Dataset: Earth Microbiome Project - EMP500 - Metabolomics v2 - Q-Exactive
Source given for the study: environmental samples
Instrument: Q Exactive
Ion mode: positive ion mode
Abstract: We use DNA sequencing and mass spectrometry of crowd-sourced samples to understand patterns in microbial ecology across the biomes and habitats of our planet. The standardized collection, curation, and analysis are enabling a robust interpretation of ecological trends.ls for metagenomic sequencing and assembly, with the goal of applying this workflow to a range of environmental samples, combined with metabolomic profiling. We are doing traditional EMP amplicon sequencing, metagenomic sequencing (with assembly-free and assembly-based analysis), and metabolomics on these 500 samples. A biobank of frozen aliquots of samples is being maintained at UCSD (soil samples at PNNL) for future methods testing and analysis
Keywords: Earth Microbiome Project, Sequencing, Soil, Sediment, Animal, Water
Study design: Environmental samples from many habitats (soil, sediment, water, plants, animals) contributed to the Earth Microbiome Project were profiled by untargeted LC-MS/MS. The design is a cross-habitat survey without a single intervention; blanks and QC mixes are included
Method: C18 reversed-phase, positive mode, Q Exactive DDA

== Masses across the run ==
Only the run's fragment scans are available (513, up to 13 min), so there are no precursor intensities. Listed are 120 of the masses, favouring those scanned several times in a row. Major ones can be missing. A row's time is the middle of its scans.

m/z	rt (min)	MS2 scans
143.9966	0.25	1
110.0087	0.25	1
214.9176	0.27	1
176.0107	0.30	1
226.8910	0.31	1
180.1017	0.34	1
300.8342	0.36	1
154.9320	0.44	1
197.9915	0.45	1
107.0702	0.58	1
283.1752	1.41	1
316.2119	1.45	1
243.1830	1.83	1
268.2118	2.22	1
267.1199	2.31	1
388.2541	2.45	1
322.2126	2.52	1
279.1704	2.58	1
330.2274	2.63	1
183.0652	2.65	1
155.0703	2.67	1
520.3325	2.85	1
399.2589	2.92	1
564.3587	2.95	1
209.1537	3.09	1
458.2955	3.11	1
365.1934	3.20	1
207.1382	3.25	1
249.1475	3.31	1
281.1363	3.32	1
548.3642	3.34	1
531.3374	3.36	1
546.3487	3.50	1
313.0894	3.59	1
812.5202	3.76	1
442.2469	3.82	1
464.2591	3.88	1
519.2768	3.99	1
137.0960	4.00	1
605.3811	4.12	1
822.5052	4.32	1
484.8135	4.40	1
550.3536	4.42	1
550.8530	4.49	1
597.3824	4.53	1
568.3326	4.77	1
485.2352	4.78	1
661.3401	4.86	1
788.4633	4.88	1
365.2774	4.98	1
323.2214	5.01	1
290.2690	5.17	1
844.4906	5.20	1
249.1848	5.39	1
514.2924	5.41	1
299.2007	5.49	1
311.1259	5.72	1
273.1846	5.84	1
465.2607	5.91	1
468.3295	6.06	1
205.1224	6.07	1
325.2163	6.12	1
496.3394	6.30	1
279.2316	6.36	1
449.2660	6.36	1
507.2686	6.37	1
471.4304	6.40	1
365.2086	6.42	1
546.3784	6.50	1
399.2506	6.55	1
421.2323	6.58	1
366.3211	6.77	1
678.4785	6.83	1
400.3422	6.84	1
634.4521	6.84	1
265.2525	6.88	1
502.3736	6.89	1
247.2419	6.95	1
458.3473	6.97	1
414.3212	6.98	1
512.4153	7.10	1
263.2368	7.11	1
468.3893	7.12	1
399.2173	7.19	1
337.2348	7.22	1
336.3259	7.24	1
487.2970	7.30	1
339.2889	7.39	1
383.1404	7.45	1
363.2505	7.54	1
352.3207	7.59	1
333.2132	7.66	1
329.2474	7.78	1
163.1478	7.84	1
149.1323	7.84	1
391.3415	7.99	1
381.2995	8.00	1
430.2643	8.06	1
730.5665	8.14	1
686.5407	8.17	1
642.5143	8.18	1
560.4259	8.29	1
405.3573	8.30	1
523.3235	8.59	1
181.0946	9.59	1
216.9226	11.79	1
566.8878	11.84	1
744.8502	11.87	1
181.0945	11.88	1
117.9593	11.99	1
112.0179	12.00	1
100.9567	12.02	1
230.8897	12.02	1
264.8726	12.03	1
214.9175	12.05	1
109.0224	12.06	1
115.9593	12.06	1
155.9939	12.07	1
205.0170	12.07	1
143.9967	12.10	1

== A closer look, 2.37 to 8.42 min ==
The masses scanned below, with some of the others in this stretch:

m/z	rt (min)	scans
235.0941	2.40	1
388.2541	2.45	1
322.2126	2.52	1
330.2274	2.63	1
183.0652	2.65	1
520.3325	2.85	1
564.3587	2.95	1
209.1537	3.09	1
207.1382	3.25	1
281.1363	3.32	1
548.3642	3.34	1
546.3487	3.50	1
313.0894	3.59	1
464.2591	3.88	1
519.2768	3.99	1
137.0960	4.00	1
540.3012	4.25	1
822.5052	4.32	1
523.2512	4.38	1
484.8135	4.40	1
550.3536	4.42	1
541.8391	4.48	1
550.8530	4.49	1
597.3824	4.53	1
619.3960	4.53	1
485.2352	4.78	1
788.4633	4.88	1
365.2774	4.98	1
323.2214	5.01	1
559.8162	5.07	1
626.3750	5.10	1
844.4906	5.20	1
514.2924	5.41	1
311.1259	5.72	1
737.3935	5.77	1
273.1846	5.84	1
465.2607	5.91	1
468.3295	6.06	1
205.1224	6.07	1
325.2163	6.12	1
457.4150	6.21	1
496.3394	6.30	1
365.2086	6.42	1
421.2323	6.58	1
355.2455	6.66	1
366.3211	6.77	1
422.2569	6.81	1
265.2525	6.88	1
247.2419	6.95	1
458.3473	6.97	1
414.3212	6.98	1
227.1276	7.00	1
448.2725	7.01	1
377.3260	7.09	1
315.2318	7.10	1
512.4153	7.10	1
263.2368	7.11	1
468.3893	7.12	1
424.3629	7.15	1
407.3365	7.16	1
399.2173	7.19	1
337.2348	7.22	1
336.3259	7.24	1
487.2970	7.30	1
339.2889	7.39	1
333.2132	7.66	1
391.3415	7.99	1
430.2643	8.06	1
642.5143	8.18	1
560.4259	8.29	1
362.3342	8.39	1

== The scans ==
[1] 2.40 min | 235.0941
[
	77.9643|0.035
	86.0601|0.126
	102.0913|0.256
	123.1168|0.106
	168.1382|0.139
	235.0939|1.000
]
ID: Tentative composition C11H16NaO4+. This ion alone may not settle the call.

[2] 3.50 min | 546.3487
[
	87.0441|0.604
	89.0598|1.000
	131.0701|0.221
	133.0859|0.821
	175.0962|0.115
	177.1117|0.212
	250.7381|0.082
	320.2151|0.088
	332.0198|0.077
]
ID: C24H52NO12+; most likely C24H48O12 as [M+NH4]+. No structure assigned. Likely class: Organooxygen compounds.
Candidates, with the chance of each:
  C=COCCOCCOCCOCCOCCOCCOCCOCCOCCOCCOCCO as [M+NH4]+, p=0.32
  C1COCCOCCOCCOCCOCCOCCOCCOCCOCCOCCOCCO1 as [M+NH4]+, p=0.07
  NCCOCCOCCOCCOCCOCCOCCOCCOCCOCCOCCOCCO as [M+H]+, p=0.05
  C=CCOCC(O)COCCOCCOCCOCCOCCOCCOCCOCCOCCO as [M+NH4]+ (in silico), p=0.03
  something else, p=0.53
Fragment ions:
  m/z 177.1117 C8H17O4+
  m/z 175.0962 C8H15O4+
  m/z 133.0859 C6H13O3+
  m/z 131.0701 C6H11O3+
  m/z 89.0598 C4H9O2+
  m/z 87.0441 C4H7O2+

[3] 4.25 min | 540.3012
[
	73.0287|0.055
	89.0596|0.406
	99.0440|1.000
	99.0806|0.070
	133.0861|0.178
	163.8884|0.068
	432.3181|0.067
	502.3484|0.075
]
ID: Tentative composition C24H46NO12+.
Fragment ions:
  m/z 133.0861 C6H13O3+
  m/z 99.0806 C6H11O+
  m/z 99.0440 C5H7O2+
  m/z 89.0596 C4H9O2+
  m/z 73.0287 C3H5O2+

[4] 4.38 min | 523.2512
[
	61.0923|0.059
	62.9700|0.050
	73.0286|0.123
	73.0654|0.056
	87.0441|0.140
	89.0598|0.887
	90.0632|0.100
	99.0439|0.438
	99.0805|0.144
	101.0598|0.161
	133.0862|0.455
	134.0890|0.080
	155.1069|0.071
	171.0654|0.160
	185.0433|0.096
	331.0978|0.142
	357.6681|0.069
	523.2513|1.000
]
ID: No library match. Formula: undetermined. By mass alone: 171.0654 C8H11O4+, 155.1069 C9H15O2+, 133.0862 C6H13O3+, 101.0598 C5H9O2+, 99.0805 C6H11O+, 99.0439 C5H7O2+, 89.0598 C4H9O2+, 87.0441 C4H7O2+, 73.0286 C3H5O2+. Often a marker: 133.0862 (polyethylene glycol unit), 89.0598 (polyethylene glycol unit); isomers are possible.

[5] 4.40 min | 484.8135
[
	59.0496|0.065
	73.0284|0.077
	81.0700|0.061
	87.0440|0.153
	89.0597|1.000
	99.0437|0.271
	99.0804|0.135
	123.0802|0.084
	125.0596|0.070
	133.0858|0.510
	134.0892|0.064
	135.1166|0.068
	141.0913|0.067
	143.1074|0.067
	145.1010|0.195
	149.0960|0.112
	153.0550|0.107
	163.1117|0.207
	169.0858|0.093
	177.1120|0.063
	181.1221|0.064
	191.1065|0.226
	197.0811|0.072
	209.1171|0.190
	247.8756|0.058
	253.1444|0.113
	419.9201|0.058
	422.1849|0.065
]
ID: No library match. Formula: undetermined. By mass alone: 169.0858 C9H13O3+, 163.1117 C11H15O+, 153.0550 C8H9O3+, 149.0960 C10H13O+, 145.1010 C11H13+, 141.0913 C8H13O2+, 135.1166 C10H15+, 133.0858 C6H13O3+, 125.0596 C7H9O2+, 123.0802 C8H11O+, 99.0804 C6H11O+, 99.0437 C5H7O2+, 89.0597 C4H9O2+, 87.0440 C4H7O2+, 81.0700 C6H9+, 73.0284 C3H5O2+. Often a marker: 133.0858 (polyethylene glycol unit), 89.0597 (polyethylene glycol unit); isomers are possible.

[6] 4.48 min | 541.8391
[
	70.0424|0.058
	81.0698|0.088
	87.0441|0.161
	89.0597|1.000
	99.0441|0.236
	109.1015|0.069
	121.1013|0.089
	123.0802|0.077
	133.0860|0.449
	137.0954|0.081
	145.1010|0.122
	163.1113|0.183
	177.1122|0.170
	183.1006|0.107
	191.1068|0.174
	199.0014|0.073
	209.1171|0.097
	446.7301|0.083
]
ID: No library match. Formula: undetermined. By mass alone: 163.1113 C11H15O+, 145.1010 C11H13+, 133.0860 C6H13O3+, 123.0802 C8H11O+, 121.1013 C9H13+, 109.1015 C8H13+, 99.0441 C5H7O2+, 89.0597 C4H9O2+, 87.0441 C4H7O2+, 81.0698 C6H9+. Often a marker: 133.0860 (polyethylene glycol unit), 89.0597 (polyethylene glycol unit); isomers are possible.

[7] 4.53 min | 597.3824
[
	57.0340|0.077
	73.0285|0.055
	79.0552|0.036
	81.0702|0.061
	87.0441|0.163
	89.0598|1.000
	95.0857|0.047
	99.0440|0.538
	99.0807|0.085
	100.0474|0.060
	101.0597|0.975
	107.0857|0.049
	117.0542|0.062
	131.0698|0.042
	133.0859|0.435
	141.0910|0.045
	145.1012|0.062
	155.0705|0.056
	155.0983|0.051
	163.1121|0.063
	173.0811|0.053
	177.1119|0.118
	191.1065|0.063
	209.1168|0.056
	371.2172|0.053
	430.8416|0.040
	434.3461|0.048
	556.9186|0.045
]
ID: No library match. Formula: undetermined. By mass alone: 173.0811 C8H13O4+, 163.1121 C11H15O+, 155.0705 C8H11O3+, 145.1012 C11H13+, 133.0859 C6H13O3+, 117.0542 C5H9O3+, 101.0597 C5H9O2+, 99.0807 C6H11O+, 99.0440 C5H7O2+, 89.0598 C4H9O2+, 87.0441 C4H7O2+, 81.0702 C6H9+, 73.0285 C3H5O2+. Often a marker: 133.0859 (polyethylene glycol unit), 89.0598 (polyethylene glycol unit); isomers are possible.

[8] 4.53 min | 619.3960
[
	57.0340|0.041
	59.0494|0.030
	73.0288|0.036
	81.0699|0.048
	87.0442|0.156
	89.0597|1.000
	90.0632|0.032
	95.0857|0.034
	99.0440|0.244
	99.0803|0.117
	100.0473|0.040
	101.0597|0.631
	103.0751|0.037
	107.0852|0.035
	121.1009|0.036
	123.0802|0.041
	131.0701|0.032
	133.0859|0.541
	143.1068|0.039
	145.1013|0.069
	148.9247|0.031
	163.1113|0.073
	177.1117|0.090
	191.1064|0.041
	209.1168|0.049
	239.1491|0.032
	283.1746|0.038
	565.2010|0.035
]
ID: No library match. Candidate ion formulas, none certain: C32H60O9P+, score 0.30; C34H55N2O8+, score 0.11. By mass alone: 163.1113 C11H15O+, 145.1013 C11H13+, 133.0859 C6H13O3+, 101.0597 C5H9O2+, 99.0803 C6H11O+, 99.0440 C5H7O2+, 89.0597 C4H9O2+, 87.0442 C4H7O2+. Often a marker: 133.0859 (polyethylene glycol unit), 89.0597 (polyethylene glycol unit); isomers are possible.

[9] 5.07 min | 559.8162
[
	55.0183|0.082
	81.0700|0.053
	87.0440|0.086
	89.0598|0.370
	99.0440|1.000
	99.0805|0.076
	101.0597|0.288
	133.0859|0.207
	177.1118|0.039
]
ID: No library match. Formula: undetermined. By mass alone: 133.0859 C6H13O3+, 101.0597 C5H9O2+, 99.0805 C6H11O+, 99.0440 C5H7O2+, 89.0598 C4H9O2+, 87.0440 C4H7O2+, 81.0700 C6H9+. Often a marker: 133.0859 (polyethylene glycol unit), 89.0598 (polyethylene glycol unit); isomers are possible.

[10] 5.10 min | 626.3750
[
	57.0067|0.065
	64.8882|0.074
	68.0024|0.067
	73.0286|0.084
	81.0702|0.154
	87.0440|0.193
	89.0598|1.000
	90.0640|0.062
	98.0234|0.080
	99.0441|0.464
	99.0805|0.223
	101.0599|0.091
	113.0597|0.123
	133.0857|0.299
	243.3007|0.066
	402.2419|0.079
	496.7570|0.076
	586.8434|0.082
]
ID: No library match. Candidate ion formulas, none certain: C29H56NO13+, score 0.62. If right, neutral C29H52O13, [M+NH4]+. Assuming C29H56NO13+: assigned ions: 133.0857 C6H13O3+, 113.0597 C6H9O2+, 101.0599 C5H9O2+, 99.0805 C6H11O+, 99.0441 C5H7O2+, 89.0598 C4H9O2+, 87.0440 C4H7O2+, 81.0702 C6H9+, 73.0286 C3H5O2+.

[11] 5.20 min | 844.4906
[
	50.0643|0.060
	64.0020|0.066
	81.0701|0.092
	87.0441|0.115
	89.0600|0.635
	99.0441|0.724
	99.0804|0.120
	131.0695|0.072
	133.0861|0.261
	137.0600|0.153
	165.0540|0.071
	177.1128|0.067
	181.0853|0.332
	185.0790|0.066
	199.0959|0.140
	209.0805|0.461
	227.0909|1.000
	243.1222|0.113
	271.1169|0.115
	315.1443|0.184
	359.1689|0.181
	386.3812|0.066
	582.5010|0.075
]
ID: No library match. Formula: undetermined. By mass alone: 137.0600 C8H9O2+, 133.0861 C6H13O3+, 99.0804 C6H11O+, 99.0441 C5H7O2+, 89.0600 C4H9O2+, 87.0441 C4H7O2+, 81.0701 C6H9+. Often a marker: 133.0861 (polyethylene glycol unit), 89.0600 (polyethylene glycol unit); isomers are possible.

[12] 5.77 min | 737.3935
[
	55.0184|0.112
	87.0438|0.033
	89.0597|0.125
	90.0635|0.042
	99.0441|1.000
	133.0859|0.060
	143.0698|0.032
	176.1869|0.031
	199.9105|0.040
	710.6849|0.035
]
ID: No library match. Candidate ion formulas, none certain: C35H61O16+, score 0.10. By mass alone: 133.0859 C6H13O3+, 99.0441 C5H7O2+, 89.0597 C4H9O2+.

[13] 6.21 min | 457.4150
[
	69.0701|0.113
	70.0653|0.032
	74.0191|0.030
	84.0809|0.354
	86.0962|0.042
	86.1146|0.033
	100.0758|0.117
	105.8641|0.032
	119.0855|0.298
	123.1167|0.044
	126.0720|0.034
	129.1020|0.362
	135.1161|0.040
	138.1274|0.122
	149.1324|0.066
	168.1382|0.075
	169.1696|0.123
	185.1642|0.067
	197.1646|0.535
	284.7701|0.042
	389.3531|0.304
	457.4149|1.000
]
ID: C30H53N2O+; most likely C30H52N2O as [M+H]+. No structure assigned. Likely class: Prenol lipids.
Fragment ions:
  m/z 457.4149 C30H53N2O+ (precursor)
  m/z 389.3531 C25H45N2O+
  m/z 197.1646 C11H21N2O+
  m/z 185.1642 C10H21N2O+
  m/z 169.1696 C10H21N2+
  m/z 168.1382 C10H18NO+
  m/z 149.1324 C11H17+
  m/z 138.1274 C9H16N+
  m/z 135.1161 C10H15+
  m/z 129.1020 C6H13N2O+
  m/z 123.1167 C9H15+
  m/z 119.0855 C9H11+
  m/z 100.0758 C5H10NO+
  m/z 86.0962 C5H12N+
  m/z 84.0809 C5H10N+
  m/z 70.0653 C4H8N+
  m/z 69.0701 C5H9+

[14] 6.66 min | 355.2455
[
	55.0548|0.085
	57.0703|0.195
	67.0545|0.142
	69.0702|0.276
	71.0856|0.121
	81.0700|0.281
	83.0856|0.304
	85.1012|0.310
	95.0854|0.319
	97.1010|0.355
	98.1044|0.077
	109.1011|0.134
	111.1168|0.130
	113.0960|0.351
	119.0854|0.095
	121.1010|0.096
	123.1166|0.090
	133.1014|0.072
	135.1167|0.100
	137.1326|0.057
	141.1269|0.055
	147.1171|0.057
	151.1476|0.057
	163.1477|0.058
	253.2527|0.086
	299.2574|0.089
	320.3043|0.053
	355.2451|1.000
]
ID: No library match. Candidate ion formulas, none certain: C18H36NaO5+, score 0.10. By mass alone: 163.1477 C12H19+, 147.1171 C11H15+, 137.1326 C10H17+, 135.1167 C10H15+, 133.1014 C10H13+, 123.1166 C9H15+, 121.1010 C9H13+, 119.0854 C9H11+, 113.0960 C7H13O+, 111.1168 C8H15+, 109.1011 C8H13+, 97.1010 C7H13+, 95.0854 C7H11+, 85.1012 C6H13+, 83.0856 C6H11+, 81.0700 C6H9+, 71.0856 C5H11+, 69.0702 C5H9+, 67.0545 C5H7+, 57.0703 C4H9+.

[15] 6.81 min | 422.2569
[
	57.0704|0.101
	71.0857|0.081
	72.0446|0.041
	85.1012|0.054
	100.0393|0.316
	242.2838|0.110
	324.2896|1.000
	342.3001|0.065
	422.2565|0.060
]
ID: Tentative composition C20H40NO6S+.
Candidates for C20H39NO6S [M+H]+, with the chance of each:
  3-(heptadecylamino)-3-oxo-2-sulfopropanoic acid, CCCCCCCCCCCCCCCCCNC(=O)C(C(=O)O)S(=O)(=O)O, p=0.29
  4-[bis(2-ethylhexyl)amino]-4-oxo-2-sulfobutanoic acid, CCCCC(CC)CN(CC(CC)CCCC)C(=O)CC(C(=O)O)S(=O)(=O)O, p=0.04
  something else, p=0.67
Fragment ions:
  m/z 422.2565 C20H40NO6S+ (precursor)
  m/z 342.3001 C20H40NO3+
  m/z 324.2896 C20H38NO2+
  m/z 242.2838 C16H36N+
  m/z 100.0393 C4H6NO2+
  m/z 85.1012 C6H13+
  m/z 72.0446 C3H6NO+
  m/z 71.0857 C5H11+
  m/z 57.0704 C4H9+

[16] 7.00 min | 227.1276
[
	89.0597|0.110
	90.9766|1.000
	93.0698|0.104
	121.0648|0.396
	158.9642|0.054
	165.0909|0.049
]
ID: Tentative composition C12H19O4+. Much of the strong signal is not assigned to this ion.

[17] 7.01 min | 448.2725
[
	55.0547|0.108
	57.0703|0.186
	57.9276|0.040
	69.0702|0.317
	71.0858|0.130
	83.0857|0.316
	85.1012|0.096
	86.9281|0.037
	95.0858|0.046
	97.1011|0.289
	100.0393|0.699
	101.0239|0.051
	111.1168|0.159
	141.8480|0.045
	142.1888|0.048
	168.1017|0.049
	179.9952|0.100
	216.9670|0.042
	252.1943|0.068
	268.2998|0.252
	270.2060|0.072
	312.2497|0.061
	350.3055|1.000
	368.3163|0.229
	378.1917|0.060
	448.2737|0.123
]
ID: Tentative composition C22H42NO6S+.
Candidates for C22H41NO6S [M+H]+, with the chance of each:
  4-[[(Z)-octadec-9-enyl]amino]-4-oxo-3-sulfobutanoic acid, CCCCCCCCC=CCCCCCCCCNC(=O)C(CC(=O)O)S(=O)(=O)O, p=0.15
  4-[[(Z)-octadec-9-enyl]amino]-4-oxo-2-sulfobutanoic acid, CCCCCCCCC=CCCCCCCCCNC(=O)CC(C(=O)O)S(=O)(=O)O, p=0.07
  something else, p=0.78
Fragment ions:
  m/z 448.2737 C22H42NO6S+ (precursor)
  m/z 368.3163 C22H42NO3+
  m/z 350.3055 C22H40NO2+
  m/z 270.2060 C15H28NO3+
  m/z 268.2998 C18H38N+
  m/z 179.9952 C4H6NO5S+
  m/z 168.1017 C9H14NO2+
  m/z 111.1168 C8H15+
  m/z 101.0239 C4H5O3+
  m/z 100.0393 C4H6NO2+
  m/z 97.1011 C7H13+
  m/z 95.0858 C7H11+
  m/z 85.1012 C6H13+
  m/z 83.0857 C6H11+
  m/z 71.0858 C5H11+
  m/z 69.0702 C5H9+
  m/z 57.0703 C4H9+
  m/z 55.0547 C4H7+

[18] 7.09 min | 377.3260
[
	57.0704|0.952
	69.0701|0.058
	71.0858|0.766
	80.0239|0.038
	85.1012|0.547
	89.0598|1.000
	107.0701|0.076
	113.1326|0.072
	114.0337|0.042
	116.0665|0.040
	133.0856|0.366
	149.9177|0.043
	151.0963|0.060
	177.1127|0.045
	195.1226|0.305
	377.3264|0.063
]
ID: [M+H]+ of C21H44O5; a weak lead is 2-[2-[2-(2-tridecoxyethoxy)ethoxy]ethoxy]ethanol, CCCCCCCCCCCCCOCCOCCOCCOCCO or something close to it. Likely class: Organooxygen compounds.
Fragment ions:
  m/z 377.3264 C21H45O5+ (precursor)
  m/z 195.1226 C8H19O5+
  m/z 151.0963 C6H15O4+
  m/z 113.1326 C8H17+
  m/z 107.0701 C4H11O3+
  m/z 85.1012 C6H13+
  m/z 71.0858 C5H11+
  m/z 69.0701 C5H9+
  m/z 57.0704 C4H9+

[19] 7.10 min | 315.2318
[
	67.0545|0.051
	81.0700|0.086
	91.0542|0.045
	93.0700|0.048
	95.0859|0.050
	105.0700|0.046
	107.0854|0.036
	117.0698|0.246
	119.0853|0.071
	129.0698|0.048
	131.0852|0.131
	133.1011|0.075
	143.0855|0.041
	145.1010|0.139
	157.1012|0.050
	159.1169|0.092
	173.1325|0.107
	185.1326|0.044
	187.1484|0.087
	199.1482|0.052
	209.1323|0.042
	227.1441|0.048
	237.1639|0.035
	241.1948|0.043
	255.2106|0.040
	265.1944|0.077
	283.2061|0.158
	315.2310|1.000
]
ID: Tentatively the lipid FA 20:5;O methyl ester (C21H32O3, [M+H-H2O]+).
Fragment ions:
  m/z 315.2310 C21H31O2+ (precursor)
  m/z 283.2061 C20H27O+
  m/z 265.1944 C20H25+
  m/z 255.2106 C19H27+
  m/z 241.1948 C18H25+
  m/z 237.1639 C18H21+
  m/z 199.1482 C15H19+
  m/z 187.1484 C14H19+
  m/z 185.1326 C14H17+
  m/z 173.1325 C13H17+
  m/z 159.1169 C12H15+
  m/z 157.1012 C12H13+
  m/z 145.1010 C11H13+
  m/z 143.0855 C11H11+
  m/z 133.1011 C10H13+
  m/z 131.0852 C10H11+
  m/z 129.0698 C10H9+
  m/z 119.0853 C9H11+
  m/z 117.0698 C9H9+
  m/z 107.0854 C8H11+
  m/z 105.0700 C8H9+
  m/z 95.0859 C7H11+
  m/z 93.0700 C7H9+
  m/z 91.0542 C7H7+
  m/z 81.0700 C6H9+
  m/z 67.0545 C5H7+

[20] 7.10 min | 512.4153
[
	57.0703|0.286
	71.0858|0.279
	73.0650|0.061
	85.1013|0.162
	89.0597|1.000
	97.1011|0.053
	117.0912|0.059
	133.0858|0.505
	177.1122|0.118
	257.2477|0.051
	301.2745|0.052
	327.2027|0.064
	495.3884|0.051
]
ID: [M+NH4]+ of C26H54O8; a weak lead is Dodecylheptaglycol, CCCCCCCCCCCCOCCOCCOCCOCCOCCOCCOCCO or something close to it. Likely class: Organooxygen compounds.
Fragment ions:
  m/z 495.3884 C26H55O8+
  m/z 257.2477 C16H33O2+
  m/z 177.1122 C8H17O4+
  m/z 133.0858 C6H13O3+
  m/z 117.0912 C6H13O2+
  m/z 97.1011 C7H13+
  m/z 89.0597 C4H9O2+
  m/z 85.1013 C6H13+
  m/z 73.0650 C4H9O+
  m/z 71.0858 C5H11+
  m/z 57.0703 C4H9+

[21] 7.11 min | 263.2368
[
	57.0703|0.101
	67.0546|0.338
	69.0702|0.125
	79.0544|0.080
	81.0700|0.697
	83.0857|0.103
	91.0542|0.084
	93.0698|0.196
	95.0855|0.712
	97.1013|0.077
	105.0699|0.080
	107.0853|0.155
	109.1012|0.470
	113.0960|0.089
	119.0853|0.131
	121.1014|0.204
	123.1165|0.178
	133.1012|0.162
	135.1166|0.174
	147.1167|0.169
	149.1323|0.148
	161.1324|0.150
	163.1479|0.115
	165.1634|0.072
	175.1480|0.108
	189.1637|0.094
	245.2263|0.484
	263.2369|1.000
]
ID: Composition C18H31O+; not identified further. Likely class: Fatty Acyls.
Fragment ions:
  m/z 263.2369 C18H31O+ (precursor)
  m/z 245.2263 C18H29+
  m/z 189.1637 C14H21+
  m/z 175.1480 C13H19+
  m/z 165.1634 C12H21+
  m/z 163.1479 C12H19+
  m/z 161.1324 C12H17+
  m/z 149.1323 C11H17+
  m/z 147.1167 C11H15+
  m/z 135.1166 C10H15+
  m/z 133.1012 C10H13+
  m/z 123.1165 C9H15+
  m/z 121.1014 C9H13+
  m/z 119.0853 C9H11+
  m/z 113.0960 C7H13O+
  m/z 109.1012 C8H13+
  m/z 107.0853 C8H11+
  m/z 105.0699 C8H9+
  m/z 97.1013 C7H13+
  m/z 95.0855 C7H11+
  m/z 93.0698 C7H9+
  m/z 91.0542 C7H7+
  m/z 83.0857 C6H11+
  m/z 81.0700 C6H9+
  m/z 79.0544 C6H7+
  m/z 69.0702 C5H9+
  m/z 67.0546 C5H7+
  m/z 57.0703 C4H9+

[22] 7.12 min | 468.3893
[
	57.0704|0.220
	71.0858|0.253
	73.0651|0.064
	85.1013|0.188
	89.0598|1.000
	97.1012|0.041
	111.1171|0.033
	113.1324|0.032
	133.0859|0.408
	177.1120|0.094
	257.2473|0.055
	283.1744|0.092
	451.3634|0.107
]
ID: [M+NH4]+ of C24H50O7; a weak lead is Hexaethylene glycol monododecyl ether, CCCCCCCCCCCCOCCOCCOCCOCCOCCOCCO or something close to it.
Fragment ions:
  m/z 451.3634 C24H51O7+
  m/z 283.1744 C12H27O7+
  m/z 257.2473 C16H33O2+
  m/z 97.1012 C7H13+
  m/z 85.1013 C6H13+
  m/z 73.0651 C4H9O+
  m/z 71.0858 C5H11+
  m/z 57.0704 C4H9+

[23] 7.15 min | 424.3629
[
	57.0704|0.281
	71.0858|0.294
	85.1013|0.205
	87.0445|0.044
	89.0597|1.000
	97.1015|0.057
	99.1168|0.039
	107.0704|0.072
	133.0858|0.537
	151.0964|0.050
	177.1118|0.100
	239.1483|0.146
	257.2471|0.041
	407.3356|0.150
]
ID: [M+NH4]+ of C22H46O6; a weak lead is Laureth-5, CCCCCCCCCCCCOCCOCCOCCOCCOCCO or something close to it. Likely class: Organooxygen compounds.
Fragment ions:
  m/z 407.3356 C22H47O6+
  m/z 239.1483 C10H23O6+
  m/z 151.0964 C6H15O4+
  m/z 107.0704 C4H11O3+
  m/z 97.1015 C7H13+
  m/z 87.0445 C4H7O2+
  m/z 85.1013 C6H13+
  m/z 71.0858 C5H11+
  m/z 57.0704 C4H9+

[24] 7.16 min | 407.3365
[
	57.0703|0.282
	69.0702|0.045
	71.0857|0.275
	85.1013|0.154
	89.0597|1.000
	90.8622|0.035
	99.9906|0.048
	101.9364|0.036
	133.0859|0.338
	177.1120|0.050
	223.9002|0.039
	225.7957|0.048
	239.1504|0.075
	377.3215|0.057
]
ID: Appears at about the same time as scan 23, and together they fit one molecule, C22H46O6, as [M+NH4]+ there and [M+H]+ here. Formula C22H46O6, ion [M+H]+. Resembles Laureth-5 (C(CCCCCCCCCCC)OCCOCCOCCOCCOCCO) but not peak for peak; possibly an isomer. The spectrum does not place double bonds or branches. Compound class: Organic oxygen compounds / Organooxygen compounds.
Fragment ions:
  m/z 85.1013 C6H13+
  m/z 71.0857 C5H11+
  m/z 69.0702 C5H9+
  m/z 57.0703 C4H9+

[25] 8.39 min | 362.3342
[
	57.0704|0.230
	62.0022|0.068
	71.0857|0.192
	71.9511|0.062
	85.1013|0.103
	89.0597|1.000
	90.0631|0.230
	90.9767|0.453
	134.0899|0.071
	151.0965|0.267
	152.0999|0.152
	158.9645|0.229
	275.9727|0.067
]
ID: [M+H]+ of C21H44O4; a weak lead is 2-[2-(2-pentadecoxyethoxy)ethoxy]ethanol, CCCCCCCCCCCCCCCOCCOCCOCCO or something close to it. The selected precursor is its M+1 isotope peak.

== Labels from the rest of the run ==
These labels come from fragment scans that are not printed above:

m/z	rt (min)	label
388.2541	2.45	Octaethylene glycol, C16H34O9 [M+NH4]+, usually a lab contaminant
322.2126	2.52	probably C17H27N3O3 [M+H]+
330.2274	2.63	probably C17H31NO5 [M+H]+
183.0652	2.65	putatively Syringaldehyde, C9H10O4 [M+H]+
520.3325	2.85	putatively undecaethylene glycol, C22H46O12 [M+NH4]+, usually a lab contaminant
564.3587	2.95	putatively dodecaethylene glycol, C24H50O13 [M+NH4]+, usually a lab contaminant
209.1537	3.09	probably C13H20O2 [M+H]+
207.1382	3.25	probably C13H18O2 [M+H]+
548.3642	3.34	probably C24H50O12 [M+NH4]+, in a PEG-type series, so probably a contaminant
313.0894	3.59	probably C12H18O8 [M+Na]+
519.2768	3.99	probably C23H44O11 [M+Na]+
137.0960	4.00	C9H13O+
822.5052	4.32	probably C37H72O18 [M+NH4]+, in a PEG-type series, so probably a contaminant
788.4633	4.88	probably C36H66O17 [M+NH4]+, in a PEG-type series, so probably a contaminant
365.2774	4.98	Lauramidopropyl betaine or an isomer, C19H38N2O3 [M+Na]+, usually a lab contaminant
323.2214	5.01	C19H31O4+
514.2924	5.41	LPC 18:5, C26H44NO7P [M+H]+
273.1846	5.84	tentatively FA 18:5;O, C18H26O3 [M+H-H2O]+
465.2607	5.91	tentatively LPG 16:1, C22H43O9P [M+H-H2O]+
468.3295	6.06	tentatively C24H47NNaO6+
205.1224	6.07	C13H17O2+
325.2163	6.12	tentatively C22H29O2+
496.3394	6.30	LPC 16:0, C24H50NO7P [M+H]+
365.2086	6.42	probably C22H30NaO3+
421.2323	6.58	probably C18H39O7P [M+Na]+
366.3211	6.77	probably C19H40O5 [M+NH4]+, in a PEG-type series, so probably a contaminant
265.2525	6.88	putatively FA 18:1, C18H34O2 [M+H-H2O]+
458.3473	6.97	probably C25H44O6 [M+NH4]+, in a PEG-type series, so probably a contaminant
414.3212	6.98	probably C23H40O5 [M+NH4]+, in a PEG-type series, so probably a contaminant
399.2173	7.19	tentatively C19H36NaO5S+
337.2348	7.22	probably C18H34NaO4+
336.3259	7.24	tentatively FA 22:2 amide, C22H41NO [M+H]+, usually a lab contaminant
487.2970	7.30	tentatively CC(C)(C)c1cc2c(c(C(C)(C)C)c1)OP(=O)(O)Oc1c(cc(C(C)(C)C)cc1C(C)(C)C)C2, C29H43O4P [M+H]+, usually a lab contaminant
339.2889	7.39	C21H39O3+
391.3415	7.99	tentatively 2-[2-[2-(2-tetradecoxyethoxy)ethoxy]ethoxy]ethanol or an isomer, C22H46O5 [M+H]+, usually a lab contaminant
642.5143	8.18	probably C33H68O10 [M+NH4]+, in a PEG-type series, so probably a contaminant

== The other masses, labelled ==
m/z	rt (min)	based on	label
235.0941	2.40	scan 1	tentatively C11H16NaO4+
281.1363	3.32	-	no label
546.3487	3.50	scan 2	probably C24H48O12 [M+NH4]+
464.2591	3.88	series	probably a PEG-type polymer or detergent, in a series with steps of C2H4O
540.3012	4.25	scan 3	tentatively C24H46NO12+
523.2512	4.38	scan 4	no label
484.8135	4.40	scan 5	no label
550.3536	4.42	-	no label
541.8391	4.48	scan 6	no label
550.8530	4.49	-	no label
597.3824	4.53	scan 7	no label
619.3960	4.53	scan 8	no label
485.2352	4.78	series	probably a PEG-type polymer or detergent, in a series with steps of C2H4O
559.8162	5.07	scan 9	no label
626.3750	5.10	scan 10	no label
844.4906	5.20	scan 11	no label
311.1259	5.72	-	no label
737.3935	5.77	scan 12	no label
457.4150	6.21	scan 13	probably C30H52N2O [M+H]+
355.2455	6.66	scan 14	no label
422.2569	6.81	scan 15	tentatively C20H40NO6S+
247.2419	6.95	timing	probably [M+H-2H2O]+ of the molecule that gives 265.2525 (putatively FA 18:1)
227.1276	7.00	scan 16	tentatively C12H19O4+ (the spectrum may be mixed)
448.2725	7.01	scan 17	tentatively C22H42NO6S+
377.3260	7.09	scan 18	tentatively 2-[2-[2-(2-tridecoxyethoxy)ethoxy]ethoxy]ethanol or an isomer, C21H44O5 [M+H]+, usually a lab contaminant
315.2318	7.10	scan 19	tentatively FA 20:5;O methyl ester, C21H32O3 [M+H-H2O]+
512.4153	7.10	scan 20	tentatively Dodecylheptaglycol or an isomer, C26H54O8 [M+NH4]+, usually a lab contaminant
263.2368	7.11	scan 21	C18H31O+
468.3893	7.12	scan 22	tentatively Hexaethylene glycol monododecyl ether or an isomer, C24H50O7 [M+NH4]+, usually a lab contaminant
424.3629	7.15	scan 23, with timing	probably [M+NH4]+ of the molecule that gives 407.3365 (tentatively Laureth-5 or an isomer), usually a lab contaminant
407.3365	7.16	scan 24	tentatively Laureth-5 or an isomer, C22H46O6 [M+H]+, usually a lab contaminant
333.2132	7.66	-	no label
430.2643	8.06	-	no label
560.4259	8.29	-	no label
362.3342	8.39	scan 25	perhaps an isotope peak of C21H45O4+

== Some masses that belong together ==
- At 6.88 min, 2 masses probably come from one molecule, putatively FA 18:1 (C18H34O2): 265.2525 [M+H-H2O]+ and 247.2419 [M+H-2H2O]+.
- At 7.16 min, 2 masses probably come from one molecule, tentatively Laureth-5 or an isomer (C22H46O6), usually a lab contaminant: 407.3365 [M+H]+ and 424.3629 [M+NH4]+.